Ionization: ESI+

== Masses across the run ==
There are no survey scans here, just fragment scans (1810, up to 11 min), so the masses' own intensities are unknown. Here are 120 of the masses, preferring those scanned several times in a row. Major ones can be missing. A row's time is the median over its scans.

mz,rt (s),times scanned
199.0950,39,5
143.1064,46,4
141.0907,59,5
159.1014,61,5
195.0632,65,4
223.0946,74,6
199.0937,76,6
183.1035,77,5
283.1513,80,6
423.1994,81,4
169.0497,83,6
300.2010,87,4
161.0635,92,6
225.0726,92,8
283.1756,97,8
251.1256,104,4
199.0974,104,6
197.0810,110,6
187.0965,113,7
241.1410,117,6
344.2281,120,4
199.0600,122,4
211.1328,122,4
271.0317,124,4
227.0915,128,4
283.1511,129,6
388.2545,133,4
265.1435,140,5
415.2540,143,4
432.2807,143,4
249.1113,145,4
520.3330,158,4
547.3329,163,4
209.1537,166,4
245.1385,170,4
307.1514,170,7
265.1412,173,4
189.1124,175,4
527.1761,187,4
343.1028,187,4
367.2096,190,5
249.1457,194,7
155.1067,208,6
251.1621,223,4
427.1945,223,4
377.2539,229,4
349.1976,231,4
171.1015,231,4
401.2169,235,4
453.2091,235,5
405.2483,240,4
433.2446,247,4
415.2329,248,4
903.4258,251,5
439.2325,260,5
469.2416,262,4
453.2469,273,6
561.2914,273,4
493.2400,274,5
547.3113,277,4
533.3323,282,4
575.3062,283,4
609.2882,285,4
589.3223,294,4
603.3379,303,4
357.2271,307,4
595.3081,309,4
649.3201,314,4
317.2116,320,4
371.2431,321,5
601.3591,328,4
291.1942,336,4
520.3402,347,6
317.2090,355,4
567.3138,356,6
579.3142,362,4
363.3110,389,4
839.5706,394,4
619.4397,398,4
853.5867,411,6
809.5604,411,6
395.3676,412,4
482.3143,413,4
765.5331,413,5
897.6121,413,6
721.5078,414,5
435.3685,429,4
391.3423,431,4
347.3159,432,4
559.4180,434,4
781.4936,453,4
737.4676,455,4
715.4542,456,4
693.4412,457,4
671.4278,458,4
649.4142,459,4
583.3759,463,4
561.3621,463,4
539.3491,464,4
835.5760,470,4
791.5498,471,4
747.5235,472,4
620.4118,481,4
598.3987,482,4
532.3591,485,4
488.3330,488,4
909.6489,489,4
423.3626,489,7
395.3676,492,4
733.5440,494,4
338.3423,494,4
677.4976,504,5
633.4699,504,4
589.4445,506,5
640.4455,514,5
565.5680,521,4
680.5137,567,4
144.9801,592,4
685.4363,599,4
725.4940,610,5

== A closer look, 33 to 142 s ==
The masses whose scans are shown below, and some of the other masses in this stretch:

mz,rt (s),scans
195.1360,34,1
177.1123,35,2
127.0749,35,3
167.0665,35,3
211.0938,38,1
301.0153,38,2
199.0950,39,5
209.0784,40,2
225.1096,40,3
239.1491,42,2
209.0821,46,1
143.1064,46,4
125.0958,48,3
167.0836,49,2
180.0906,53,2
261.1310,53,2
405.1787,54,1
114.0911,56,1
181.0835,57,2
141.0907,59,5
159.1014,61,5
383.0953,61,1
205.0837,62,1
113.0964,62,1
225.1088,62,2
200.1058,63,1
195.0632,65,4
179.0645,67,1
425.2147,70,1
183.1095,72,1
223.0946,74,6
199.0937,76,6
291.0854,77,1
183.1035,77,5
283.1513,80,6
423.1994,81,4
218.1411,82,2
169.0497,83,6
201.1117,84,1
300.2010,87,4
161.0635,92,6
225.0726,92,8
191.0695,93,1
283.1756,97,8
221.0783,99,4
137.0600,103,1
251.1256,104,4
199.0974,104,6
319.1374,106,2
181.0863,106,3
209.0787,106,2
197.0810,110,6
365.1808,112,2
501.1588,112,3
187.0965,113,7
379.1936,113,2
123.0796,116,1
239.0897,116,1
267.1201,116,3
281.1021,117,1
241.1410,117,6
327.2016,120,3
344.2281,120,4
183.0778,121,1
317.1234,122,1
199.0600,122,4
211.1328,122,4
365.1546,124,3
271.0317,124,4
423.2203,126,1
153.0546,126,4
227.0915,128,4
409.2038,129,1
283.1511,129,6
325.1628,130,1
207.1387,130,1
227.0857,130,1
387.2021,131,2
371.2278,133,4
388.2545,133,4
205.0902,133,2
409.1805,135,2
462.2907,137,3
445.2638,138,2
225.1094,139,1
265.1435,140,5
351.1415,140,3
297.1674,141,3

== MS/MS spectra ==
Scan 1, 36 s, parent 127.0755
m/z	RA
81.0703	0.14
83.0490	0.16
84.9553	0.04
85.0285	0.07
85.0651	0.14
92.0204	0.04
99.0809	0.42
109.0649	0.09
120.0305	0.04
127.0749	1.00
Ion formula C7H11O2+; adduct and structure open. (p = 1.00).
Fragment ions: 81.0703 C6H9+ (loss of CH2O2); 83.0490 C5H7O+ (loss of C2H4O); 85.0285 C4H5O2+ (loss of C3H6); 85.0651 C5H9O+ (loss of C2H2O); 99.0809 C6H11O+ (loss of CO); 109.0649 C7H9O+ (loss of H2O); 127.0749 C7H11O2+ (precursor)

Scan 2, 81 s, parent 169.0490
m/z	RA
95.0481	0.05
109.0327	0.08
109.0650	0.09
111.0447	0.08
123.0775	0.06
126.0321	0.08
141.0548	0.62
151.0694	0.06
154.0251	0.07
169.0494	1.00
Ion C8H9O4+, likely [M+H]+ of C8H8O4; structure open. (p = 0.93).
Candidates for C8H8O4 [M+H]+, with the chance of each: 2,6-Dimethoxyquinone, COC1=CC(=O)C=C(OC)C1=O 0.22; 3-methoxy-6-methylcyclohex-5-ene-1,2,4-trione, COC1C(=O)C=C(C)C(=O)C1=O 0.03; something else 0.75
Fragment ions: 95.0481 C6H7O+ (loss of C2H2O3); 111.0447 C6H7O2+ (loss of C2H2O2); 141.0548 C7H9O3+ (loss of CO); 154.0251 C7H6O4+•; 169.0494 C8H9O4+ (precursor)

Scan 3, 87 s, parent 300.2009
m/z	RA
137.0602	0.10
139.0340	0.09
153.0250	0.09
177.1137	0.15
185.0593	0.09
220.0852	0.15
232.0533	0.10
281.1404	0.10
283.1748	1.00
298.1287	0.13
[M+NH4]+ of C12H26O7; best candidate, uncertain: Hexaethylene glycol, OCCOCCOCCOCCOCCOCCO. This scan alone may not settle the call. (p = 0.54).
Candidates for C12H26O7 [M+NH4]+, with the chance of each: Hexaethylene glycol, OCCOCCOCCOCCOCCOCCO 0.54; something else 0.46
Fragment ions: 137.0602 C8H9O2+; 283.1748 C12H27O7+ (loss of NH3)

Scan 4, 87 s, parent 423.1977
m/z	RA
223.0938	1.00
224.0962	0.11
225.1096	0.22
Ion formula probably C20H32NaO8+. This scan alone may not settle the call. (p = 0.83).
Fragment ions: 223.0938 C10H16NaO4+; 225.1096 C10H18NaO4+

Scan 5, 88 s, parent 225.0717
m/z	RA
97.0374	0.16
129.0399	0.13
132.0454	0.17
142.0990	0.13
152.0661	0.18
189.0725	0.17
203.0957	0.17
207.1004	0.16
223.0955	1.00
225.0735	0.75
Not annotated.

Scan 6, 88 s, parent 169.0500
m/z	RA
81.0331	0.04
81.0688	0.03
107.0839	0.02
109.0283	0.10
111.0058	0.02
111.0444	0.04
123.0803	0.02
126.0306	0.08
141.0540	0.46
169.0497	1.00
Ion C8H9O4+, likely [M+H]+ of C8H8O4; structure open. (p = 0.81).
Fragment ions: 81.0331 C5H5O+ (loss of C3H4O3); 81.0688 C6H9+ (loss of C2O4); 109.0283 C6H5O2+ (loss of C2H4O2); 111.0444 C6H7O2+ (loss of C2H2O2); 126.0306 C6H6O3+•; 141.0540 C7H9O3+ (loss of CO); 169.0497 C8H9O4+ (precursor)

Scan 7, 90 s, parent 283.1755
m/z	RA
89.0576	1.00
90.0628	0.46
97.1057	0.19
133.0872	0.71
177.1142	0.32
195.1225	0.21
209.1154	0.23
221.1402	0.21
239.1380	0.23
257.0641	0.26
Ion formula probably C12H27O7+.

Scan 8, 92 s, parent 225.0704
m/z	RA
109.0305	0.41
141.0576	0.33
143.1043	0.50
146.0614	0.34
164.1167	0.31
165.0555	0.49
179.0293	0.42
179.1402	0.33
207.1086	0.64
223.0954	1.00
Precursor loses C2H6O to 179.0293.

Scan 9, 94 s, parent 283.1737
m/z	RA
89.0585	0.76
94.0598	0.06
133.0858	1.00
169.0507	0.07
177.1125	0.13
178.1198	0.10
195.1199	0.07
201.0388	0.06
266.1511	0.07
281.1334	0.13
[M+H]+ of C12H26O7; best candidate, uncertain: Hexaethylene glycol, OCCOCCOCCOCCOCCOCCO. This scan alone may not settle the call. (p = 0.53).
Candidates for C12H26O7 [M+H]+, with the chance of each: Hexaethylene glycol, OCCOCCOCCOCCOCCOCCO 0.53; something else 0.47
Fragment ions: 133.0858 C6H13O3+; 177.1125 C8H17O4+

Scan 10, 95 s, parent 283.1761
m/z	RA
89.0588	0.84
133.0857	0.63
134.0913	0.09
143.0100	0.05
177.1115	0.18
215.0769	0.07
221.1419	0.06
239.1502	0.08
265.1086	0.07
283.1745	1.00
[M+H]+ of C12H26O7; best candidate, uncertain: Hexaethylene glycol, OCCOCCOCCOCCOCCOCCO. This scan alone may not settle the call. (p = 0.54).
Candidates for C12H26O7 [M+H]+, with the chance of each: Hexaethylene glycol, OCCOCCOCCOCCOCCOCCO 0.54; something else 0.46
Fragment ions: 89.0588 C4H9O2+; 133.0857 C6H13O3+; 177.1115 C8H17O4+; 283.1745 C12H27O7+ (precursor)

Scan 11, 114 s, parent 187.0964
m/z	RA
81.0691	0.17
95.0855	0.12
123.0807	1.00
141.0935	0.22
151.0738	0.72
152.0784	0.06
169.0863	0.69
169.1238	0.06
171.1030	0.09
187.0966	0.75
Ion C9H15O4+, likely [M+H]+ of C9H14O4; structure open. (p = 0.94).
Candidates for C9H14O4 [M+H]+, with the chance of each: 3-(7-oxooxepan-2-yl)propanoic acid, O=C(O)CCC1CCCCC(=O)O1 0.06; something else 0.94
Fragment ions: 81.0691 C6H9+; 95.0855 C7H11+ (loss of C2H4O4); 123.0807 C8H11O+ (loss of CH2O2 + H2O); 169.0863 C9H13O3+ (loss of H2O); 187.0966 C9H15O4+ (precursor)

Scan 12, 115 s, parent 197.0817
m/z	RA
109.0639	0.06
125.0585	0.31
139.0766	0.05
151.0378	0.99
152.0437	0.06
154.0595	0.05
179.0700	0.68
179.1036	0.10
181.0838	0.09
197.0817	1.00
Ion C10H13O4+, likely [M+H]+ of C10H12O4; structure open. This scan alone may not settle the call. (p = 0.83).
Candidates for C10H12O4 [M+H]+, with the chance of each: beta-Hydroxypropiovanillone, COc1cc(C(=O)CCO)ccc1O 0.28; Ethyl vanillate, CCOC(=O)c1ccc(O)c(OC)c1 0.04; 2,4'-dihydroxy-3'-methoxypropiophenone, COc1cc(C(=O)C(C)O)ccc1O 0.03; something else 0.65
Fragment ions: 109.0639 C7H9O+ (loss of C3H4O3); 125.0585 C7H9O2+ (loss of C3H4O2); 151.0378 C8H7O3+ (loss of C2H6O); 179.0700 C10H11O3+ (loss of H2O); 197.0817 C10H13O4+ (precursor)

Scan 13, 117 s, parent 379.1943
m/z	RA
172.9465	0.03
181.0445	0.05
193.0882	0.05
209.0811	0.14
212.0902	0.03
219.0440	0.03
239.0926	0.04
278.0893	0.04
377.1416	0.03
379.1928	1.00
Ion formula probably C15H32NaO9+. This ion alone may not settle the call.

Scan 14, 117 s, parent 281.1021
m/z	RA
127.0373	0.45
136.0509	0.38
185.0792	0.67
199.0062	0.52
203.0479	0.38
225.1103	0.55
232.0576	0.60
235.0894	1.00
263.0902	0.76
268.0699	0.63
Ion formula C14H17O6+; adduct and structure open. This scan alone may not settle the call.

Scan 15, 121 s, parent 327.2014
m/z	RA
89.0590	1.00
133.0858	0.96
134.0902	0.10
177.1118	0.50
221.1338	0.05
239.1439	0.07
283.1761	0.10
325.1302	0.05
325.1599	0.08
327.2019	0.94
C14H30O8, seen as [M+H]+; assigned to heptaethylene glycol, OCCOCCOCCOCCOCCOCCOCCO. (p = 0.93).
Candidates for C14H30O8 [M+H]+, with the chance of each: heptaethylene glycol, OCCOCCOCCOCCOCCOCCOCCO 0.93; something else 0.07
Fragment ions: 89.0590 C4H9O2+ (piece *CCOCCO); 133.0858 C6H13O3+ (piece *CCOCCOCCO); 177.1118 C8H17O4+ (piece *CCOCCOCCOCCO); 327.2019 C14H31O8+ (precursor)

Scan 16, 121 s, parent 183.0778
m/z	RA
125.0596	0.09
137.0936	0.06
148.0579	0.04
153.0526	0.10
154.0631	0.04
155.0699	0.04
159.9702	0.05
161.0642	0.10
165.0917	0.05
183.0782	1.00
Ion formula probably C6H16O4P+. This scan alone may not settle the call.

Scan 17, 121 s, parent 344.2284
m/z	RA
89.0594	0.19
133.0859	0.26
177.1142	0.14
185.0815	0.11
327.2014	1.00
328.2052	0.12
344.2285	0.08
Appears at about the same time as scan 15, and the two masses fit one molecule, C14H30O8, as [M+H]+ there and [M+NH4]+ here. C14H30O8, seen as [M+NH4]+; assigned to heptaethylene glycol, OCCOCCOCCOCCOCCOCCOCCO. (p = 0.97).
Candidates for C14H30O8 [M+NH4]+, with the chance of each: heptaethylene glycol, OCCOCCOCCOCCOCCOCCOCCO 0.97; something else 0.03
Fragment ions: 89.0594 C4H9O2+ (piece *CCOCCO); 133.0859 C6H13O3+ (piece *CCOCCOCCO); 177.1142 C11H15NO+•; 185.0815 C9H13O4+; 327.2014 C14H31O8+ (loss of NH3); 344.2285 C14H34NO8+ (precursor)

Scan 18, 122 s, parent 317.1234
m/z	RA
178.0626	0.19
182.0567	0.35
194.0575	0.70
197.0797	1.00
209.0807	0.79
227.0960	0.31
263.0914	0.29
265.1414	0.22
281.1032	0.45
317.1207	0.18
Ion formula C14H21O8+; adduct and structure open. This scan alone may not settle the call. (p = 0.96).
Fragment ions: 178.0626 C10H10O3+•; 182.0567 C9H10O4+•; 194.0575 C10H10O4+•; 197.0797 C10H13O4+; 209.0807 C11H13O4+; 263.0914 C14H15O5+ (loss of 3 H2O); 317.1207 C14H21O8+ (precursor)

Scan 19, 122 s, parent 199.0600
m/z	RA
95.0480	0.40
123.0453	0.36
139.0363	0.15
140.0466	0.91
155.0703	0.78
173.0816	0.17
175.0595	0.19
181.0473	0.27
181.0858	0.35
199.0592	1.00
[M+H]+ of C9H10O5; best candidate, uncertain: Syringic acid, COc1cc(C(=O)O)cc(OC)c1O.

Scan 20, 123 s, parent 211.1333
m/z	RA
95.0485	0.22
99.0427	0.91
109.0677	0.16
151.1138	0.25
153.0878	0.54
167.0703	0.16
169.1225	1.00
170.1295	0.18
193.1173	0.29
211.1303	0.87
Precursor loses C2H2O to 169.1225. Low-mass fragments fit 169.1225 C10H17O2+.

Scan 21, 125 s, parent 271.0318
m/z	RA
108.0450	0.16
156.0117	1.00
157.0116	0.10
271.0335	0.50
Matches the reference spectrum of sulfamethizole. Formula C9H10N4O2S2, ion [M+H]+, structure Cc1nnc(NS(=O)(=O)c2ccc(N)cc2)s1.
Fragment ions: 108.0450 C6H6NO+; 156.0117 C6H6NO2S+ (piece *S(=O)(=O)c1ccc(N)cc1); 271.0335 C9H11N4O2S2+ (precursor)

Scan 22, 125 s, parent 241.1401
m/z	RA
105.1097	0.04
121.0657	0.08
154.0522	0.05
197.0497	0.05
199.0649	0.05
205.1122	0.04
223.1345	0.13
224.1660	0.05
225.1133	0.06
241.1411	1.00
Ion formula probably C11H22NaO4+. This scan alone may not settle the call.

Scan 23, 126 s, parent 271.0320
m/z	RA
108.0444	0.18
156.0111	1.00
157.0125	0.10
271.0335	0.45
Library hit: sulfamethizole; C9H10N4O2S2; [M+H]+; Cc1nnc(NS(=O)(=O)c2ccc(N)cc2)s1.
Fragment ions: 108.0444 C6H6NO+; 156.0111 C6H6NO2S+ (piece *S(=O)(=O)c1ccc(N)cc1); 271.0335 C9H11N4O2S2+ (precursor)

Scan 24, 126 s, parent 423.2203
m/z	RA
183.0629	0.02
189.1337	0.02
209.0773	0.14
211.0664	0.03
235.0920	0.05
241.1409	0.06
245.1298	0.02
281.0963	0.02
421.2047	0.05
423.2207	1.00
Ion formula probably C17H36NaO10+. This ion alone may not settle the call.

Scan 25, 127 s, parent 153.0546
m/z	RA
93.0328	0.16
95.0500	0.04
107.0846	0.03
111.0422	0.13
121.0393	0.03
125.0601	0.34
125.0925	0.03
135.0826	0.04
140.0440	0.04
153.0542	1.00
Ion C8H9O3+, likely [M+H]+ of C8H8O3; structure open. This scan alone may not settle the call. (p = 0.82).
Candidates for C8H8O3 [M+H]+, with the chance of each: Vanillin, COc1cc(C=O)ccc1O 0.09; 4-methoxy-3-methyl-5-methylidenecyclopent-3-ene-1,2-dione, C=C1C(=O)C(=O)C(C)=C1OC 0.06; 5-ethylcyclohex-5-ene-1,2,4-trione, CCC1=CC(=O)C(=O)CC1=O 0.04; something else 0.81
Fragment ions: 93.0328 C6H5O+ (loss of C2H4O2); 95.0500 C6H7O+ (loss of C2H2O2); 125.0601 C7H9O2+ (loss of CO); 153.0542 C8H9O3+ (precursor)

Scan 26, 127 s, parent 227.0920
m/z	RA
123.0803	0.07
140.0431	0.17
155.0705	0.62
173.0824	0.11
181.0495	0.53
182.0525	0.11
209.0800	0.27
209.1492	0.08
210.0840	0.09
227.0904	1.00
Ion C11H15O5+, likely [M+H]+ of C11H14O5; structure open. (p = 0.95).
Candidates for C11H14O5 [M+H]+, with the chance of each: COc1cc(C(=O)CCO)cc(OC)c1O 0.33; 3-hydroxy-1-(2-hydroxy-4,5-dimethoxyphenyl)propan-1-one, COc1cc(O)c(C(=O)CCO)cc1OC 0.15; 3-hydroxy-1-(3-hydroxy-4,5-dimethoxyphenyl)propan-1-one, COc1cc(C(=O)CCO)cc(O)c1OC 0.06; 3-hydroxy-1-(2-hydroxy-4,6-dimethoxyphenyl)propan-1-one, COc1cc(O)c(C(=O)CCO)c(OC)c1 0.03; something else 0.43
Fragment ions: 123.0803 C8H11O+; 155.0705 C8H11O3+ (loss of C3H4O2); 181.0495 C9H9O4+ (loss of C2H6O); 209.0800 C11H13O4+ (loss of H2O); 227.0904 C11H15O5+ (precursor)

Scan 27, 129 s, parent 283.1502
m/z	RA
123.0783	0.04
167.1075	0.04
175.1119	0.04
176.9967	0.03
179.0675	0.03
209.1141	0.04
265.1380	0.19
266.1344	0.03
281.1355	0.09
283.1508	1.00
Ion formula probably C13H24NaO5+. This scan alone may not settle the call.

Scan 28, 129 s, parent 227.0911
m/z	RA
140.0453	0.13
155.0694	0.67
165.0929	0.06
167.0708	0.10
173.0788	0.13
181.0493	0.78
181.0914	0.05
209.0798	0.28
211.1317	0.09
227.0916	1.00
Ion C11H15O5+, likely [M+H]+ of C11H14O5; structure open. (p = 0.93). Likely class: Organooxygen compounds. This scan alone may not settle the call.
Candidates for C11H14O5 [M+H]+, with the chance of each: COc1cc(C(=O)CCO)cc(OC)c1O 0.30; 3-hydroxy-1-(2-hydroxy-4,5-dimethoxyphenyl)propan-1-one, COc1cc(O)c(C(=O)CCO)cc1OC 0.13; 3-hydroxy-1-(3-hydroxy-4,5-dimethoxyphenyl)propan-1-one, COc1cc(C(=O)CCO)cc(O)c1OC 0.05; 3-hydroxy-1-(2-hydroxy-4,6-dimethoxyphenyl)propan-1-one, COc1cc(O)c(C(=O)CCO)c(OC)c1 0.03; something else 0.49
Fragment ions: 155.0694 C8H11O3+ (loss of C3H4O2); 167.0708 C9H11O3+ (loss of C2H4O2); 181.0493 C9H9O4+ (loss of C2H6O); 209.0798 C11H13O4+ (loss of H2O); 227.0916 C11H15O5+ (precursor)

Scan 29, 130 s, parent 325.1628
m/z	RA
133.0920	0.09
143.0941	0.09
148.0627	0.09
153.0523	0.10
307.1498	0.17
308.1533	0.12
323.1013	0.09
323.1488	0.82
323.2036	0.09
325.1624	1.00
Ion formula probably C15H26NaO6+. This spectrum alone may not be enough to confirm it.

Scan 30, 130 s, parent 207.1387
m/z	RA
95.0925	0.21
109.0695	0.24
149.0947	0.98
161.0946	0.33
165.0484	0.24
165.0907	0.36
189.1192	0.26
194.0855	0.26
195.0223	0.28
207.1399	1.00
Precursor loses C3H6 to 165.0907.

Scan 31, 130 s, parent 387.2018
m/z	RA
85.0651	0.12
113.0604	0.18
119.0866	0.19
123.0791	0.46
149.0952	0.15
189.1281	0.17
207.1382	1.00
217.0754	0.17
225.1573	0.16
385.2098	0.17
Ion C19H31O8+, likely [M+H]+ of C19H30O8; structure open. (p = 0.83).
Fragment ions: 85.0651 C5H9O+; 113.0604 C6H9O2+; 149.0952 C10H13O+; 189.1281 C13H17O+; 207.1382 C13H19O2+

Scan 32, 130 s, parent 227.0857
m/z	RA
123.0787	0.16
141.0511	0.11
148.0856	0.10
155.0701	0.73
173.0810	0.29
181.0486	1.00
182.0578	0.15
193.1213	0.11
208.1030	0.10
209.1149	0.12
Unassigned.

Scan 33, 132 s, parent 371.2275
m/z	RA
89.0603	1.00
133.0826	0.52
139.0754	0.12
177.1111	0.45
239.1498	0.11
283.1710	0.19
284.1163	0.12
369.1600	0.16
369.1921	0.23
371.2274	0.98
Ion formula probably C16H35O9+. (p = 0.82).
Fragment ions: 89.0603 C4H9O2+; 139.0754 C8H11O2+; 177.1111 C8H17O4+; 371.2274 C16H35O9+ (precursor)

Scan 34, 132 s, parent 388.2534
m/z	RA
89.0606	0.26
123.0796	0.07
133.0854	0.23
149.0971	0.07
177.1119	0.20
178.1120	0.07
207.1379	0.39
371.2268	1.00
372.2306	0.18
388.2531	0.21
[M+NH4]+ of C16H34O9, probably Octaethylene glycol, OCCOCCOCCOCCOCCOCCOCCOCCO. (p = 0.81).
Candidates for C16H34O9 [M+NH4]+, with the chance of each: Octaethylene glycol, OCCOCCOCCOCCOCCOCCOCCOCCO 0.81; something else 0.19
Fragment ions: 123.0796 C8H11O+; 133.0854 C6H13O3+ (piece *CCOCCOCCO); 177.1119 C8H17O4+ (piece *CCOCCOCCOCCO); 207.1379 C13H19O2+; 371.2268 C16H35O9+ (loss of NH3); 388.2531 C16H38NO9+ (precursor)

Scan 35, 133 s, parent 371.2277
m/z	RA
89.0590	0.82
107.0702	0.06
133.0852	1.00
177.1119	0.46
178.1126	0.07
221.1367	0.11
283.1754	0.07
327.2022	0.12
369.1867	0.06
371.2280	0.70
Elutes with scan 34, and together they fit one molecule, C16H34O9, as [M+NH4]+ there and [M+H]+ here. The ion is then C16H35O9+.
Fragment ions: 89.0590 C4H9O2+; 107.0702 C4H11O3+; 133.0852 C6H13O3+; 177.1119 C8H17O4+; 283.1754 C12H27O7+ (loss of C4H8O2); 327.2022 C14H31O8+ (loss of C2H4O); 371.2280 C16H35O9+ (precursor)

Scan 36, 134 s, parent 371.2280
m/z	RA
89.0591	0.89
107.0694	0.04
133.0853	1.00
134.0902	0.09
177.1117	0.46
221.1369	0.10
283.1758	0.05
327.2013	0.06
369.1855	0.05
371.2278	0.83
Appears at about the same time as scan 34, and together they fit one molecule, C16H34O9, as [M+NH4]+ there and [M+H]+ here. That would make the ion C16H35O9+.
Fragment ions: 89.0591 C4H9O2+; 107.0694 C4H11O3+; 133.0853 C6H13O3+; 177.1117 C8H17O4+; 283.1758 C12H27O7+ (loss of C4H8O2); 327.2013 C14H31O8+ (loss of C2H4O); 371.2278 C16H35O9+ (precursor)

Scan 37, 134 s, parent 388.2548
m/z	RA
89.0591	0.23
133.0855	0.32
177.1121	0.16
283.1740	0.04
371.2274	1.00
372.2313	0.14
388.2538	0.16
C16H34O9, seen as [M+NH4]+; assigned to Octaethylene glycol, OCCOCCOCCOCCOCCOCCOCCOCCO. (p = 0.91).
Candidates for C16H34O9 [M+NH4]+, with the chance of each: Octaethylene glycol, OCCOCCOCCOCCOCCOCCOCCOCCO 0.91; something else 0.09
Fragment ions: 89.0591 C4H9O2+ (piece *CCOCCO); 133.0855 C6H13O3+ (piece *CCOCCOCCO); 177.1121 C8H17O4+ (piece *CCOCCOCCOCCO); 283.1740 C12H27O7+ (piece *OCCOCCOCCOCCOCCOCCO); 371.2274 C16H35O9+ (loss of NH3); 388.2538 C16H38NO9+ (precursor)

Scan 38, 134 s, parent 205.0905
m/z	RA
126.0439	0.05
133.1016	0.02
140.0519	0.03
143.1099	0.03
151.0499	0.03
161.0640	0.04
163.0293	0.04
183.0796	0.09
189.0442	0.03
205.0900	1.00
Low-mass fragments fit 133.1016 C10H13+.

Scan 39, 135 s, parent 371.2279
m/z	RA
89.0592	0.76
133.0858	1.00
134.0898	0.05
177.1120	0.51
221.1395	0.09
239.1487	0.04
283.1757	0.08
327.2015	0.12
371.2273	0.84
Elutes with scan 34, and the two masses fit one molecule, C16H34O9, as [M+NH4]+ there and [M+H]+ here. So this ion is probably C16H35O9+.
Fragment ions: 89.0592 C4H9O2+; 133.0858 C6H13O3+; 177.1120 C8H17O4+; 239.1487 C10H23O6+; 283.1757 C12H27O7+ (loss of C4H8O2); 327.2015 C14H31O8+ (loss of C2H4O); 371.2273 C16H35O9+ (precursor)

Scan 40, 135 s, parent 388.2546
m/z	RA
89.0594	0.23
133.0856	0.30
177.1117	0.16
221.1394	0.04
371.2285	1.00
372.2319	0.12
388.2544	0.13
C16H34O9, seen as [M+NH4]+; assigned to Octaethylene glycol, OCCOCCOCCOCCOCCOCCOCCOCCO. (p = 0.91).
Candidates for C16H34O9 [M+NH4]+, with the chance of each: Octaethylene glycol, OCCOCCOCCOCCOCCOCCOCCOCCO 0.91; something else 0.09
Fragment ions: 89.0594 C4H9O2+ (piece *CCOCCO); 133.0856 C6H13O3+ (piece *CCOCCOCCO); 177.1117 C8H17O4+ (piece *CCOCCOCCOCCO); 371.2285 C16H35O9+ (loss of NH3); 388.2544 C16H38NO9+ (precursor)

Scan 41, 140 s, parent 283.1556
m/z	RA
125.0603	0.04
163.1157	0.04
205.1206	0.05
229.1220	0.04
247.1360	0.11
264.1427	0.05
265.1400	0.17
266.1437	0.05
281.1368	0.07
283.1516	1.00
No annotation.

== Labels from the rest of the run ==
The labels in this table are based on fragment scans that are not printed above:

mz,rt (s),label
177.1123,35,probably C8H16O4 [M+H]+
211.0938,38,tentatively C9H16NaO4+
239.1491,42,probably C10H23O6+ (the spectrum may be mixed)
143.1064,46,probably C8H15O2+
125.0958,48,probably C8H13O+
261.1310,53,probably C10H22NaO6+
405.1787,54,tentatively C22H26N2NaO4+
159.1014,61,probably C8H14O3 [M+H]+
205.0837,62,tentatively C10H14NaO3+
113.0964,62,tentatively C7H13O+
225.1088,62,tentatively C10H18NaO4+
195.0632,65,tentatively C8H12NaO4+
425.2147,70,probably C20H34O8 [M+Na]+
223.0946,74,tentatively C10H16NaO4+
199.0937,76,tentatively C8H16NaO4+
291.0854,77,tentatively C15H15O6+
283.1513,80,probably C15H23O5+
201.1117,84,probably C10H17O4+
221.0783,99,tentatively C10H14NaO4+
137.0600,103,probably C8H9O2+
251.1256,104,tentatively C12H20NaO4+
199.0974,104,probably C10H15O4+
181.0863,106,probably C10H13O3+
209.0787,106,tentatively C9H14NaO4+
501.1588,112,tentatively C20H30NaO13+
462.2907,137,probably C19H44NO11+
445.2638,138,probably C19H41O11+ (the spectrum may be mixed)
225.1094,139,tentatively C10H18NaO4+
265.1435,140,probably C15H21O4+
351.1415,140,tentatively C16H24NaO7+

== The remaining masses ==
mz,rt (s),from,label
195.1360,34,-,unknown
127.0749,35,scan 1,C7H11O2+
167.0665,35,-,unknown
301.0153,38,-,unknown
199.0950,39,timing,probably [M+Na]+ of the molecule that gives 177.1123 (C8H16O4)
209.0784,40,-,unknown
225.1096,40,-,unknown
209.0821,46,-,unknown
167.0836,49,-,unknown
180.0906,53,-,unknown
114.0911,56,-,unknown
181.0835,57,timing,probably [M+Na]+ of the molecule that gives 159.1014 (C8H14O3)
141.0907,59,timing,probably [M+H-H2O]+ of the molecule that gives 159.1014 (C8H14O3)
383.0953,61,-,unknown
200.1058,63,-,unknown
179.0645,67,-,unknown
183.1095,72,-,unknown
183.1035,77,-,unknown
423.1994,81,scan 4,tentatively C20H32NaO8+
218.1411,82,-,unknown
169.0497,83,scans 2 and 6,probably C8H8O4 [M+H]+
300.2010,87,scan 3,"tentatively Hexaethylene glycol, C12H26O7 [M+NH4]+, usually a lab contaminant"
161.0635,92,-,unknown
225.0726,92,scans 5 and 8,unknown
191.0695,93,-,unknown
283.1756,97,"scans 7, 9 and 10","tentatively Hexaethylene glycol, C12H26O7 [M+H]+, usually a lab contaminant"
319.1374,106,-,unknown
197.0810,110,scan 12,probably C10H12O4 [M+H]+
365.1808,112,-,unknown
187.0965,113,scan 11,probably C9H14O4 [M+H]+
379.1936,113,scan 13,tentatively C15H32NaO9+
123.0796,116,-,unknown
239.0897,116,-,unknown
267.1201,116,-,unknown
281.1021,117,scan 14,probably C14H17O6+
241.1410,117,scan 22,tentatively C11H22NaO4+
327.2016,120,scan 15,"heptaethylene glycol, C14H30O8 [M+H]+, usually a lab contaminant"
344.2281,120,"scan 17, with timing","probably [M+NH4]+ of the molecule that gives 327.2016 (heptaethylene glycol), usually a lab contaminant"
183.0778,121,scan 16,tentatively C6H16O4P+
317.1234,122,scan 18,probably C14H21O8+
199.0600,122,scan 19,"tentatively Syringic acid, C9H10O5 [M+H]+"
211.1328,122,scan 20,unknown
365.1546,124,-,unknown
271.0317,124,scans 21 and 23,"putatively sulfamethizole, C9H10N4O2S2 [M+H]+, often an added standard"
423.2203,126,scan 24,tentatively C17H36NaO10+
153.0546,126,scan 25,probably C8H8O3 [M+H]+
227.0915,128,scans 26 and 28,probably C11H14O5 [M+H]+
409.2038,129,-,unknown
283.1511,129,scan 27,tentatively C13H24NaO5+
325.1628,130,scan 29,tentatively C15H26NaO6+
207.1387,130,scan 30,unknown
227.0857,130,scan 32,unknown
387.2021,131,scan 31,probably C19H30O8 [M+H]+
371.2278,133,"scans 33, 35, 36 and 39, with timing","probably [M+H]+ of the molecule that gives 388.2545 (likely Octaethylene glycol), usually a lab contaminant"
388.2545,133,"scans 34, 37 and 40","likely Octaethylene glycol, C16H34O9 [M+NH4]+, usually a lab contaminant"
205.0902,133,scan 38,unknown
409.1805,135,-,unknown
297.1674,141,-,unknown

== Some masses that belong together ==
- At 35 s, 2 masses probably come from one molecule, C8H16O4: 177.1123 [M+H]+ and 199.0950 [M+Na]+.
- At 61 s, 3 masses probably come from one molecule, C8H14O3: 159.1014 [M+H]+, 181.0835 [M+Na]+ and 141.0907 [M+H-H2O]+.
- At 120 s, 2 masses probably come from one molecule, heptaethylene glycol (C14H30O8), usually a lab contaminant: 327.2016 [M+H]+ and 344.2281 [M+NH4]+.
- At 133 s, 2 masses probably come from one molecule, likely Octaethylene glycol (C16H34O9), usually a lab contaminant: 388.2545 [M+NH4]+ and 371.2278 [M+H]+.